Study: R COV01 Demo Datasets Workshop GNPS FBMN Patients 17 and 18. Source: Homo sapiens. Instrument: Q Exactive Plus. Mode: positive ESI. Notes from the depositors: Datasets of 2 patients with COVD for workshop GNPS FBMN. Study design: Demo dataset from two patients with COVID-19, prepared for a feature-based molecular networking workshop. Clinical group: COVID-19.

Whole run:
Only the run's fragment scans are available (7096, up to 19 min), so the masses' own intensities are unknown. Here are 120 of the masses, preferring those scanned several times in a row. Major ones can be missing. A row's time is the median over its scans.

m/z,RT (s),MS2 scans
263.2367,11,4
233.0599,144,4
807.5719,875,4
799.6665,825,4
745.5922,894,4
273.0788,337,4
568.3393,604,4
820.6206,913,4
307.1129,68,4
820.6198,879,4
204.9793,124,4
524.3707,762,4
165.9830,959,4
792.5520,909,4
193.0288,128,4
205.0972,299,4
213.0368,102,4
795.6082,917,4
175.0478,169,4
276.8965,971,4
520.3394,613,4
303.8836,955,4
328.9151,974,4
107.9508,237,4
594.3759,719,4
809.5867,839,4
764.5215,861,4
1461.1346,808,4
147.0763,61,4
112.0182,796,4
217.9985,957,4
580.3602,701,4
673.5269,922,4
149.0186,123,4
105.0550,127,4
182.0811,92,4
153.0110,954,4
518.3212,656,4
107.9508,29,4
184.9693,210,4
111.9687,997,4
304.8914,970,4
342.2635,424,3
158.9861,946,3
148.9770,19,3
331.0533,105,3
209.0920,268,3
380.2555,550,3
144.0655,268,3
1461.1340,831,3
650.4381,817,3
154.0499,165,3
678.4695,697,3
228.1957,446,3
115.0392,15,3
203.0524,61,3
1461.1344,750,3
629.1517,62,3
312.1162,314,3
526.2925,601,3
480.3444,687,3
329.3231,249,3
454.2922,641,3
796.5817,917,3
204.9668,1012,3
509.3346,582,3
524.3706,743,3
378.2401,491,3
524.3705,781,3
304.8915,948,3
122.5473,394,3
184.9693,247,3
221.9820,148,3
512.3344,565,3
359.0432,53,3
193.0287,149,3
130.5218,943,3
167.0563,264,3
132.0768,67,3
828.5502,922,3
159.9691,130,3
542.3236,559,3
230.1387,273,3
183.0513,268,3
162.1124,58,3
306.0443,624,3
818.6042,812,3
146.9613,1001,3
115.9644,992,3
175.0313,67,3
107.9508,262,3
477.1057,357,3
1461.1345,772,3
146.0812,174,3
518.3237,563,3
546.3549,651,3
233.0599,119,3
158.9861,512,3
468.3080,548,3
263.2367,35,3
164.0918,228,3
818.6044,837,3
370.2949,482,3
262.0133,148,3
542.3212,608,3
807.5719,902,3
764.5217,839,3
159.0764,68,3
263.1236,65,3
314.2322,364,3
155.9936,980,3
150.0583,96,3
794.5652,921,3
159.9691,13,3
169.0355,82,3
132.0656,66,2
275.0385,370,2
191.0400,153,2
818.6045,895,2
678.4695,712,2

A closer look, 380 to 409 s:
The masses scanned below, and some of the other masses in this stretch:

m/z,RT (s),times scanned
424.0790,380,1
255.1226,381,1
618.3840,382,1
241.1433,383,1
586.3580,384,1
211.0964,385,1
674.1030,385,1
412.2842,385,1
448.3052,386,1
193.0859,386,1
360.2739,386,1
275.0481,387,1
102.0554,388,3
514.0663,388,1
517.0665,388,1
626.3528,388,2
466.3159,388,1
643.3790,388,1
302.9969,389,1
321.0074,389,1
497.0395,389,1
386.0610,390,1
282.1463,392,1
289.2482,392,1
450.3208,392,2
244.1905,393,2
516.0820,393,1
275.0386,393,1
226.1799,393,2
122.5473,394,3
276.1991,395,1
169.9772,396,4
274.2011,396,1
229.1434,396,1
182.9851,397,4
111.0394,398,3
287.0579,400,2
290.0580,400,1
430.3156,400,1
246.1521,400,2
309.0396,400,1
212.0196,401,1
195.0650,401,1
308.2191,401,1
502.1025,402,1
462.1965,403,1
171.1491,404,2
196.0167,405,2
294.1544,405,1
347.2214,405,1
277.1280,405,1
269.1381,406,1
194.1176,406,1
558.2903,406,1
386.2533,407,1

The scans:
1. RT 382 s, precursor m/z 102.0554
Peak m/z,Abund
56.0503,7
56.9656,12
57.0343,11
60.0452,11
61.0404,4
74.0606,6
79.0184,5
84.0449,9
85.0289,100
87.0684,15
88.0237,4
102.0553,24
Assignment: C4H8NO2+; most likely C4H7NO2 as [M+H]+. No structure assigned.
Peak formulas, by exact mass: 56.0503 C3H6N+; 57.0343 C3H5O+; 60.0452 C2H6NO+; 74.0606 C3H8NO+; 84.0449 C4H6NO+; 85.0289 C4H5O2+; 102.0553 precursor
Chance of each structure for C4H7NO2 [M+H]+: Acetoacetamide, CC(=O)CC(N)=O, p=27%; not listed, p=73%

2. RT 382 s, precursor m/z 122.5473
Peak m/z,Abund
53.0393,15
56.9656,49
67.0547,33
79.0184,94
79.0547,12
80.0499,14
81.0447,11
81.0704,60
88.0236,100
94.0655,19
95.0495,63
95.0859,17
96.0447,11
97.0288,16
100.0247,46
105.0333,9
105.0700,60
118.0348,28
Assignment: No confident match or formula.

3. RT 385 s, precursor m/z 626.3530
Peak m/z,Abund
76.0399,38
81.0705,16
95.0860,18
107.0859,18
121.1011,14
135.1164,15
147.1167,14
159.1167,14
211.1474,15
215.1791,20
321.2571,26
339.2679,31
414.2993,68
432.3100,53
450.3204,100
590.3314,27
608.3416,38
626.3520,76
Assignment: Tentatively Glycochenodeoxycholic acid 3-glucuronide, CC(CCC(=O)NCC(=O)O)C1CCC2C3C(O)CC4CC(OC5OC(C(=O)O)C(O)C(O)C5O)CCC4(C)C3CCC12C or a related isomer (C32H51NO11, [M+H]+).
Peak formulas, by exact mass: 76.0399 C2H6NO2+; 81.0705 C6H9+; 95.0860 C7H11+; 107.0859 C8H11+; 121.1011 C9H13+; 135.1164 C10H15+; 147.1167 C11H15+; 159.1167 C12H15+; 215.1791 C16H23+; 626.3520 precursor
Chance of each structure for C32H51NO11 [M+H]+: Glycochenodeoxycholic acid 3-glucuronide, CC(CCC(=O)NCC(=O)O)C1CCC2C3C(O)CC4CC(OC5OC(C(=O)O)C(O)C(O)C5O)CCC4(C)C3CCC12C, p=30%; CC(CCC(=O)NCC(=O)O)C1CCC2C3CCC4CC(OC5OC(C(=O)O)C(O)C(O)C5O)CCC4(C)C3CC(O)C12C (in silico), p=4%; not listed, p=66%

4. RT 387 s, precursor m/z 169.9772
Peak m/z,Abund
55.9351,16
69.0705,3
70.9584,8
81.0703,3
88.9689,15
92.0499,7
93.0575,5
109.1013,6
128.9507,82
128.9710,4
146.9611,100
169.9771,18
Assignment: Likely inorganic or metal-containing ion.

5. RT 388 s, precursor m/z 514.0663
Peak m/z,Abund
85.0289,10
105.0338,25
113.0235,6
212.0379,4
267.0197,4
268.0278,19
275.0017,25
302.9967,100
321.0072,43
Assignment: Fragments with one fitting formula: 113.0235 C5H5O3+, 85.0289 C4H5O2+.

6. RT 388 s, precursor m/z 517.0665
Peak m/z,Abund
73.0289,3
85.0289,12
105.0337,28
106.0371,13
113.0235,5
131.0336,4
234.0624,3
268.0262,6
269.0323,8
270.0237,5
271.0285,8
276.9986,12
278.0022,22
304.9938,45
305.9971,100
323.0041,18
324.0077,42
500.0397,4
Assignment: Fragments with one fitting formula: 113.0235 C5H5O3+, 85.0289 C4H5O2+.

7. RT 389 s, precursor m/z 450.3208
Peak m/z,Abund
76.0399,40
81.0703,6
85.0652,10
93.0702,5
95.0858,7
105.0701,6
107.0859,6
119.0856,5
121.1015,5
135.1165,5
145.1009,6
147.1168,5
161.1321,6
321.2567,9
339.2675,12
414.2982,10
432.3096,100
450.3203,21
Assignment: The ion is C26H44NO5+. Possibly formed in the source.

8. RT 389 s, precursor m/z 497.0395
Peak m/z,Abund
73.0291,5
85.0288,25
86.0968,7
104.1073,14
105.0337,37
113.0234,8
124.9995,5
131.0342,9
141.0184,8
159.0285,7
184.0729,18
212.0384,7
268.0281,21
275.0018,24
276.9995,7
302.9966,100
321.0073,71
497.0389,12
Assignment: Fragments with one fitting formula: 141.0184 C6H5O4+, 131.0342 C5H7O4+, 113.0234 C5H5O3+, 104.1073 C5H14NO+, 86.0968 C5H12N+, 85.0288 C4H5O2+, 73.0291 C3H5O2+.

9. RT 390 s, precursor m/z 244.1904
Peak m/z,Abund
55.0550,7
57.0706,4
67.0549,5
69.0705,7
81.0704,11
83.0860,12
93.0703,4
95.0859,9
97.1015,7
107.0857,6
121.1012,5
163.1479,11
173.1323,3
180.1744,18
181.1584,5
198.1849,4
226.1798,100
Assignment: The ion is C13H26NO3+.

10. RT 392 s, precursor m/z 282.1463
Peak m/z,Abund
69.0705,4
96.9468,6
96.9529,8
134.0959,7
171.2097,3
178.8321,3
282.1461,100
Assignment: The ion is C13H25KNO3+. This ion alone may not settle the call.

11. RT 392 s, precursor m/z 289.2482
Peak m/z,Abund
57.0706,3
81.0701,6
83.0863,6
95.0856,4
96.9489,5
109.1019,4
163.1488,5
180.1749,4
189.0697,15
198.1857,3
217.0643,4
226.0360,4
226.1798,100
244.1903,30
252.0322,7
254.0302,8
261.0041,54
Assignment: Neutral losses: C2H7N to 244.1903. Fragments with one fitting formula: 83.0863 C6H11+, 81.0701 C6H9+.

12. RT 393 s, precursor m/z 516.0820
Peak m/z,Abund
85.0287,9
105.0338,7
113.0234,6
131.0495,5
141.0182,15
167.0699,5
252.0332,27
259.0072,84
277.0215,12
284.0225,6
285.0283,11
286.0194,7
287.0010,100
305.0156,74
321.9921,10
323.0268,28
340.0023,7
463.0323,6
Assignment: Fragments with one fitting formula: 113.0234 C5H5O3+, 85.0287 C4H5O2+.

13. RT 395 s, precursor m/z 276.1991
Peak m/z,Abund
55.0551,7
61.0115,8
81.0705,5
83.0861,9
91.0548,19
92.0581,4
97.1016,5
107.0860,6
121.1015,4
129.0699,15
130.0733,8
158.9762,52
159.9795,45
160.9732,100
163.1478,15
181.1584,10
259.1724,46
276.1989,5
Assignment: Neutral losses: NH3 to 259.1724. Fragments with one fitting formula: 83.0861 C6H11+.

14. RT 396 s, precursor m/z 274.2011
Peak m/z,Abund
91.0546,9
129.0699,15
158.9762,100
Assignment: Unassigned.

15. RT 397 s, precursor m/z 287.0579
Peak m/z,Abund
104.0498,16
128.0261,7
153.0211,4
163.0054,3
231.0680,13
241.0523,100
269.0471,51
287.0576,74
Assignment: The ion is C15H12ClN2O2+.

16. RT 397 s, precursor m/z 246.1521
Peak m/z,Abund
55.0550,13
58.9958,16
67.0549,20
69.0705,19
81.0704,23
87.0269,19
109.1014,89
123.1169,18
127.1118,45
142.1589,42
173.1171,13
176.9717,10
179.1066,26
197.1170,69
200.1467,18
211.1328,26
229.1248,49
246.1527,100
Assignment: Tentatively 2-octyl-1,3-thiazolidine-4-carboxylic acid, CCCCCCCCC1NC(C(=O)O)CS1 (C12H23NO2S, [M+H]+). Likely class: Carboxylic acids and derivatives.
Peak formulas, by exact mass: 55.0550 C4H7+; 58.9958 C2H3S+; 67.0549 C5H7+; 69.0705 C5H9+; 81.0704 C6H9+; 87.0269 C4H7S+; 109.1014 C8H13+; 123.1169 C9H15+; 127.1118 C8H15O+; 142.1589 C9H20N+; 200.1467 C11H22NS+; 246.1527 precursor
Chance of each structure for C12H23NO2S [M+H]+: 2-octyl-1,3-thiazolidine-4-carboxylic acid, CCCCCCCCC1NC(C(=O)O)CS1, p=63%; not listed, p=37%

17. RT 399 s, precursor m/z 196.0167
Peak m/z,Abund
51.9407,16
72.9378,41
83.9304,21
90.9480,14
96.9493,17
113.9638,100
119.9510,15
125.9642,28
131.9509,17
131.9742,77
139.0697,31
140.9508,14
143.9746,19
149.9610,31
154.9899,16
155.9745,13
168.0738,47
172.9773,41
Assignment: Likely inorganic or metal-containing ion.

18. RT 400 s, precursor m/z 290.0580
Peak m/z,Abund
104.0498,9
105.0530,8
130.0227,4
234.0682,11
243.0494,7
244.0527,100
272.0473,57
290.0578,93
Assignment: Tentative composition C15H13ClNO3+.
Peak formulas, by exact mass: 104.0498 C7H6N+; 234.0682 C13H13ClNO+; 244.0527 C14H11ClNO+; 272.0473 C15H11ClNO2+; 290.0578 precursor
Chance of each structure for C15H12ClNO3 [M+H]+: 2-[2-amino-3-(4-chlorobenzoyl)phenyl]acetic acid, Nc1c(CC(=O)O)cccc1C(=O)c1ccc(Cl)cc1, p=14%; not listed, p=86%

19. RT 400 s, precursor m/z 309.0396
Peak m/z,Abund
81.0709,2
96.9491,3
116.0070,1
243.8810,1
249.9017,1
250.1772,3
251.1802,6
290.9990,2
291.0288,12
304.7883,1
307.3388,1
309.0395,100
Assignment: The ion is C15H11ClN2NaO2+. This ion alone may not settle the call.

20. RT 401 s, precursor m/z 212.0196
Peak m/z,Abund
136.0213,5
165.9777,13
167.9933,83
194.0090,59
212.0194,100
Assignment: Likely 2-(1,3-benzothiazol-2-ylsulfanyl)ethanol, OCCSc1nc2ccccc2s1 (C9H9NOS2, [M+H]+).
Peak formulas, by exact mass: 136.0213 C7H6NS+; 165.9777 C7H4NS2+; 167.9933 C7H6NS2+; 194.0090 C9H8NS2+; 212.0194 precursor
Chance of each structure for C9H9NOS2 [M+H]+: 2-(1,3-benzothiazol-2-ylsulfanyl)ethanol, OCCSc1nc2ccccc2s1, p=79%; not listed, p=21%

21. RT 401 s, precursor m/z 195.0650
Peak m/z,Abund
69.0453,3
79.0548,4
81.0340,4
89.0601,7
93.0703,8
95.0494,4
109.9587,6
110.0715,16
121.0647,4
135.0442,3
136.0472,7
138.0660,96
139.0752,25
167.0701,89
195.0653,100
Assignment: The ion is C10H11O4+.
Peak formulas, by exact mass: 79.0548 C6H7+; 93.0703 C7H9+; 95.0494 C6H7O+; 121.0647 C8H9O+; 139.0752 C8H11O2+; 167.0701 C9H11O3+; 195.0653 precursor

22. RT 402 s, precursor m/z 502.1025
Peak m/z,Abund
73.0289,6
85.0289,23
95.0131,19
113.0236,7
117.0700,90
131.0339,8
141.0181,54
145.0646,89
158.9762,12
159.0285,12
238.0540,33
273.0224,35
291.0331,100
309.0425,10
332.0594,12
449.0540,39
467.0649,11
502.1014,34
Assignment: C22H26Cl2NO8+; most likely C22H22Cl2O8 as [M+NH4]+. No structure assigned.
Peak formulas, by exact mass: 73.0289 C3H5O2+; 85.0289 C4H5O2+; 95.0131 C5H3O2+; 113.0236 C5H5O3+; 117.0700 C9H9+; 131.0339 C5H7O4+; 141.0181 C6H5O4+; 145.0646 C10H9O+; 158.9762 C7H5Cl2+; 159.0285 C6H7O5+; 332.0594 C15H18Cl2O4+•; 502.1014 precursor

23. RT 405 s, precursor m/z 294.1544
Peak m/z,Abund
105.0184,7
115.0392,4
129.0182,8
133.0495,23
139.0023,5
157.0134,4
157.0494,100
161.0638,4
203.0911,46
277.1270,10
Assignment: Likely Triethyl citrate, CCOC(=O)CC(O)(CC(=O)OCC)C(=O)OCC (C12H20O7, [M+NH4]+). Likely class: Carboxylic acids and derivatives.
Peak formulas, by exact mass: 105.0184 C3H5O4+; 129.0182 C5H5O4+; 133.0495 C5H9O4+; 157.0494 C7H9O4+; 203.0911 C9H15O5+
Chance of each structure for C12H20O7 [M+NH4]+: Triethyl citrate, CCOC(=O)CC(O)(CC(=O)OCC)C(=O)OCC, p=87%; not listed, p=13%

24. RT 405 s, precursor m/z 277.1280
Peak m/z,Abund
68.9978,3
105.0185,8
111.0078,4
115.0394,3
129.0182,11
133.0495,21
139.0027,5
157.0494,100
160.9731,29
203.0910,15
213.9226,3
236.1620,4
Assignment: Comes out with scan 23, and the two masses fit one molecule, C12H20O7, as [M+NH4]+ there and [M+H]+ here. Best structure, with high confidence: Triethyl citrate, CCOC(=O)CC(O)(CC(=O)OCC)C(=O)OCC (C12H20O7, [M+H]+). Likely class: Carboxylic acids and derivatives.
Peak formulas, by exact mass: 105.0185 C3H5O4+; 129.0182 C5H5O4+; 133.0495 C5H9O4+; 157.0494 C7H9O4+; 203.0910 C9H15O5+
Chance of each structure for C12H20O7 [M+H]+: Triethyl citrate, CCOC(=O)CC(O)(CC(=O)OCC)C(=O)OCC, p=90%; not listed, p=10%

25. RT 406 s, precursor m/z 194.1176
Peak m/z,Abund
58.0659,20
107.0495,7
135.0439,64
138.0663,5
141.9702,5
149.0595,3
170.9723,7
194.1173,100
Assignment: Tentative composition C11H16NO2+. This spectrum alone may not be enough to confirm it.
Peak formulas, by exact mass: 58.0659 C3H8N+; 107.0495 C7H7O+; 135.0439 C8H7O2+; 194.1173 precursor
Chance of each structure for C11H15NO2 [M+H]+: Butyl 4-aminobenzoate, CCCCOC(=O)c1ccc(N)cc1, p=19%; not listed, p=81%

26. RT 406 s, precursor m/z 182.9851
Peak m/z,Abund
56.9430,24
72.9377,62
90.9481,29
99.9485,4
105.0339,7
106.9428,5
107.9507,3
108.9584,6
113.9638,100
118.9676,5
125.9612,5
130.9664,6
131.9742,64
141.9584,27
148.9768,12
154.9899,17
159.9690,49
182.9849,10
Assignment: Likely inorganic or metal-containing ion.

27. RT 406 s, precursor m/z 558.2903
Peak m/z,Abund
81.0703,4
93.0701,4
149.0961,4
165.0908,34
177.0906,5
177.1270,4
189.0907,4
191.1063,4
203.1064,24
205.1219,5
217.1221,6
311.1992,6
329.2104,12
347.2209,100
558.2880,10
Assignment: C27H44NO11+; most likely C27H40O11 as [M+NH4]+. No structure assigned.

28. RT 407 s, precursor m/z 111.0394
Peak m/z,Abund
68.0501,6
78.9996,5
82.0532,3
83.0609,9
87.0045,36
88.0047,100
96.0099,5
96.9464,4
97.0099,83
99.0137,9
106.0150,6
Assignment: Unknown.

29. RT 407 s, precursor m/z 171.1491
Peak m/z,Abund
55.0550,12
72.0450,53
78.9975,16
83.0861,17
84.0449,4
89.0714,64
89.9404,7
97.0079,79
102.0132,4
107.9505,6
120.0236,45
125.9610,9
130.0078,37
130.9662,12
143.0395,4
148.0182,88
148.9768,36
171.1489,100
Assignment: C9H19N2O+; most likely C9H18N2O as [M+H]+. No structure assigned. Much of the strong signal is not assigned to this ion.

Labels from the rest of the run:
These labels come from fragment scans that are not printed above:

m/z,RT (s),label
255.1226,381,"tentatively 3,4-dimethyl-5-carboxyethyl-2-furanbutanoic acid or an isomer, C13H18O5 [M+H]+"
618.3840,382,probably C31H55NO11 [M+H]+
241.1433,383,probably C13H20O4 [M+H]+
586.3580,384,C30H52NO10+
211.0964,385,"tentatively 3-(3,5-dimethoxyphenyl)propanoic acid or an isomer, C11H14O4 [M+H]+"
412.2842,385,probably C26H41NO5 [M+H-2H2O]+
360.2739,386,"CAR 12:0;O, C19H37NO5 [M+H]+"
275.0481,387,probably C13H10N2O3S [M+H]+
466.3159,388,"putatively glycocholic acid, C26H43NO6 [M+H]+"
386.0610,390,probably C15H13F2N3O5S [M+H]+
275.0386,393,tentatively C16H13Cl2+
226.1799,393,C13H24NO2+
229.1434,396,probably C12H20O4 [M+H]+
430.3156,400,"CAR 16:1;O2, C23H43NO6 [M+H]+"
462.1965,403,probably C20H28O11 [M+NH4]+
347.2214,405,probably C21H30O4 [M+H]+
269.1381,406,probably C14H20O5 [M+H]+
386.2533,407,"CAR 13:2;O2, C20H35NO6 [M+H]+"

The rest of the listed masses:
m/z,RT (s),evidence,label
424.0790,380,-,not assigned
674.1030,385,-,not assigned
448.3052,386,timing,probably [M+H-H2O]+ of the molecule that gives 466.3159 (putatively glycocholic acid)
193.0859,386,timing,"probably [M+H-H2O]+ of the molecule that gives 211.0964 (tentatively 3-(3,5-dimethoxyphenyl)propanoic acid or an isomer)"
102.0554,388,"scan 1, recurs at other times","probably C4H7NO2 [M+H]+ (perhaps background, or a peak's tail)"
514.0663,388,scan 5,not assigned
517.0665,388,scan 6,not assigned
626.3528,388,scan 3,"tentatively Glycochenodeoxycholic acid 3-glucuronide or an isomer, C32H51NO11 [M+H]+"
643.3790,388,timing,probably [M+NH4]+ of the molecule that gives 626.3528 (tentatively Glycochenodeoxycholic acid 3-glucuronide or an isomer)
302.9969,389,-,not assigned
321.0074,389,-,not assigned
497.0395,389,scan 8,not assigned
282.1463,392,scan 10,probably C13H25KNO3+
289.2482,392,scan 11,not assigned
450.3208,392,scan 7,probably C26H44NO5+
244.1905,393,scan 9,probably C13H26NO3+
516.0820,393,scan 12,not assigned
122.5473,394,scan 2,not assigned
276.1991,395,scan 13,not assigned
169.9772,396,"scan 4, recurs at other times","probably an inorganic or metal-containing ion (perhaps background, or a peak's tail)"
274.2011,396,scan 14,not assigned
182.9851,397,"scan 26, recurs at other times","probably an inorganic or metal-containing ion (perhaps background, or a peak's tail)"
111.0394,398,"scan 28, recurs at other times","not assigned (perhaps background, or a peak's tail)"
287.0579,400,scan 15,probably C15H12ClN2O2+
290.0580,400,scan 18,tentatively C15H13ClNO3+
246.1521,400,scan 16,"tentatively 2-octyl-1,3-thiazolidine-4-carboxylic acid, C12H23NO2S [M+H]+"
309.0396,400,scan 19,probably C15H11ClN2NaO2+
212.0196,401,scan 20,"likely 2-(1,3-benzothiazol-2-ylsulfanyl)ethanol, C9H9NOS2 [M+H]+, usually a lab contaminant"
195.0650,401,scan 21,C10H11O4+
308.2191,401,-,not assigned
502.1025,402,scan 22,probably C22H22Cl2O8 [M+NH4]+
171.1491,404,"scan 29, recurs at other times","probably C9H18N2O [M+H]+ (the spectrum may be mixed) (perhaps background, or a peak's tail)"
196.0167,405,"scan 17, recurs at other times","probably an inorganic or metal-containing ion (perhaps background, or a peak's tail)"
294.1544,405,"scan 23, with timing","probably [M+NH4]+ of the molecule that gives 277.1280 (Triethyl citrate), usually a lab contaminant"
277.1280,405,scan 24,"Triethyl citrate, C12H20O7 [M+H]+, usually a lab contaminant"
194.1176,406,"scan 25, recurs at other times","tentatively C11H16NO2+ (perhaps background, or a peak's tail)"
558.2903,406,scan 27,probably C27H40O11 [M+NH4]+

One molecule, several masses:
- At 385 s, 2 masses probably come from one molecule, tentatively 3-(3,5-dimethoxyphenyl)propanoic acid or an isomer (C11H14O4): 211.0964 [M+H]+ and 193.0859 [M+H-H2O]+.
- At 388 s, 2 masses probably come from one molecule, tentatively Glycochenodeoxycholic acid 3-glucuronide or an isomer (C32H51NO11): 626.3528 [M+H]+ and 643.3790 [M+NH4]+.
- At 388 s, 2 masses probably come from one molecule, putatively glycocholic acid (C26H43NO6): 466.3159 [M+H]+ and 448.3052 [M+H-H2O]+.
- At 405 s, 2 masses probably come from one molecule, Triethyl citrate (C12H20O7), usually a lab contaminant: 277.1280 [M+H]+ and 294.1544 [M+NH4]+.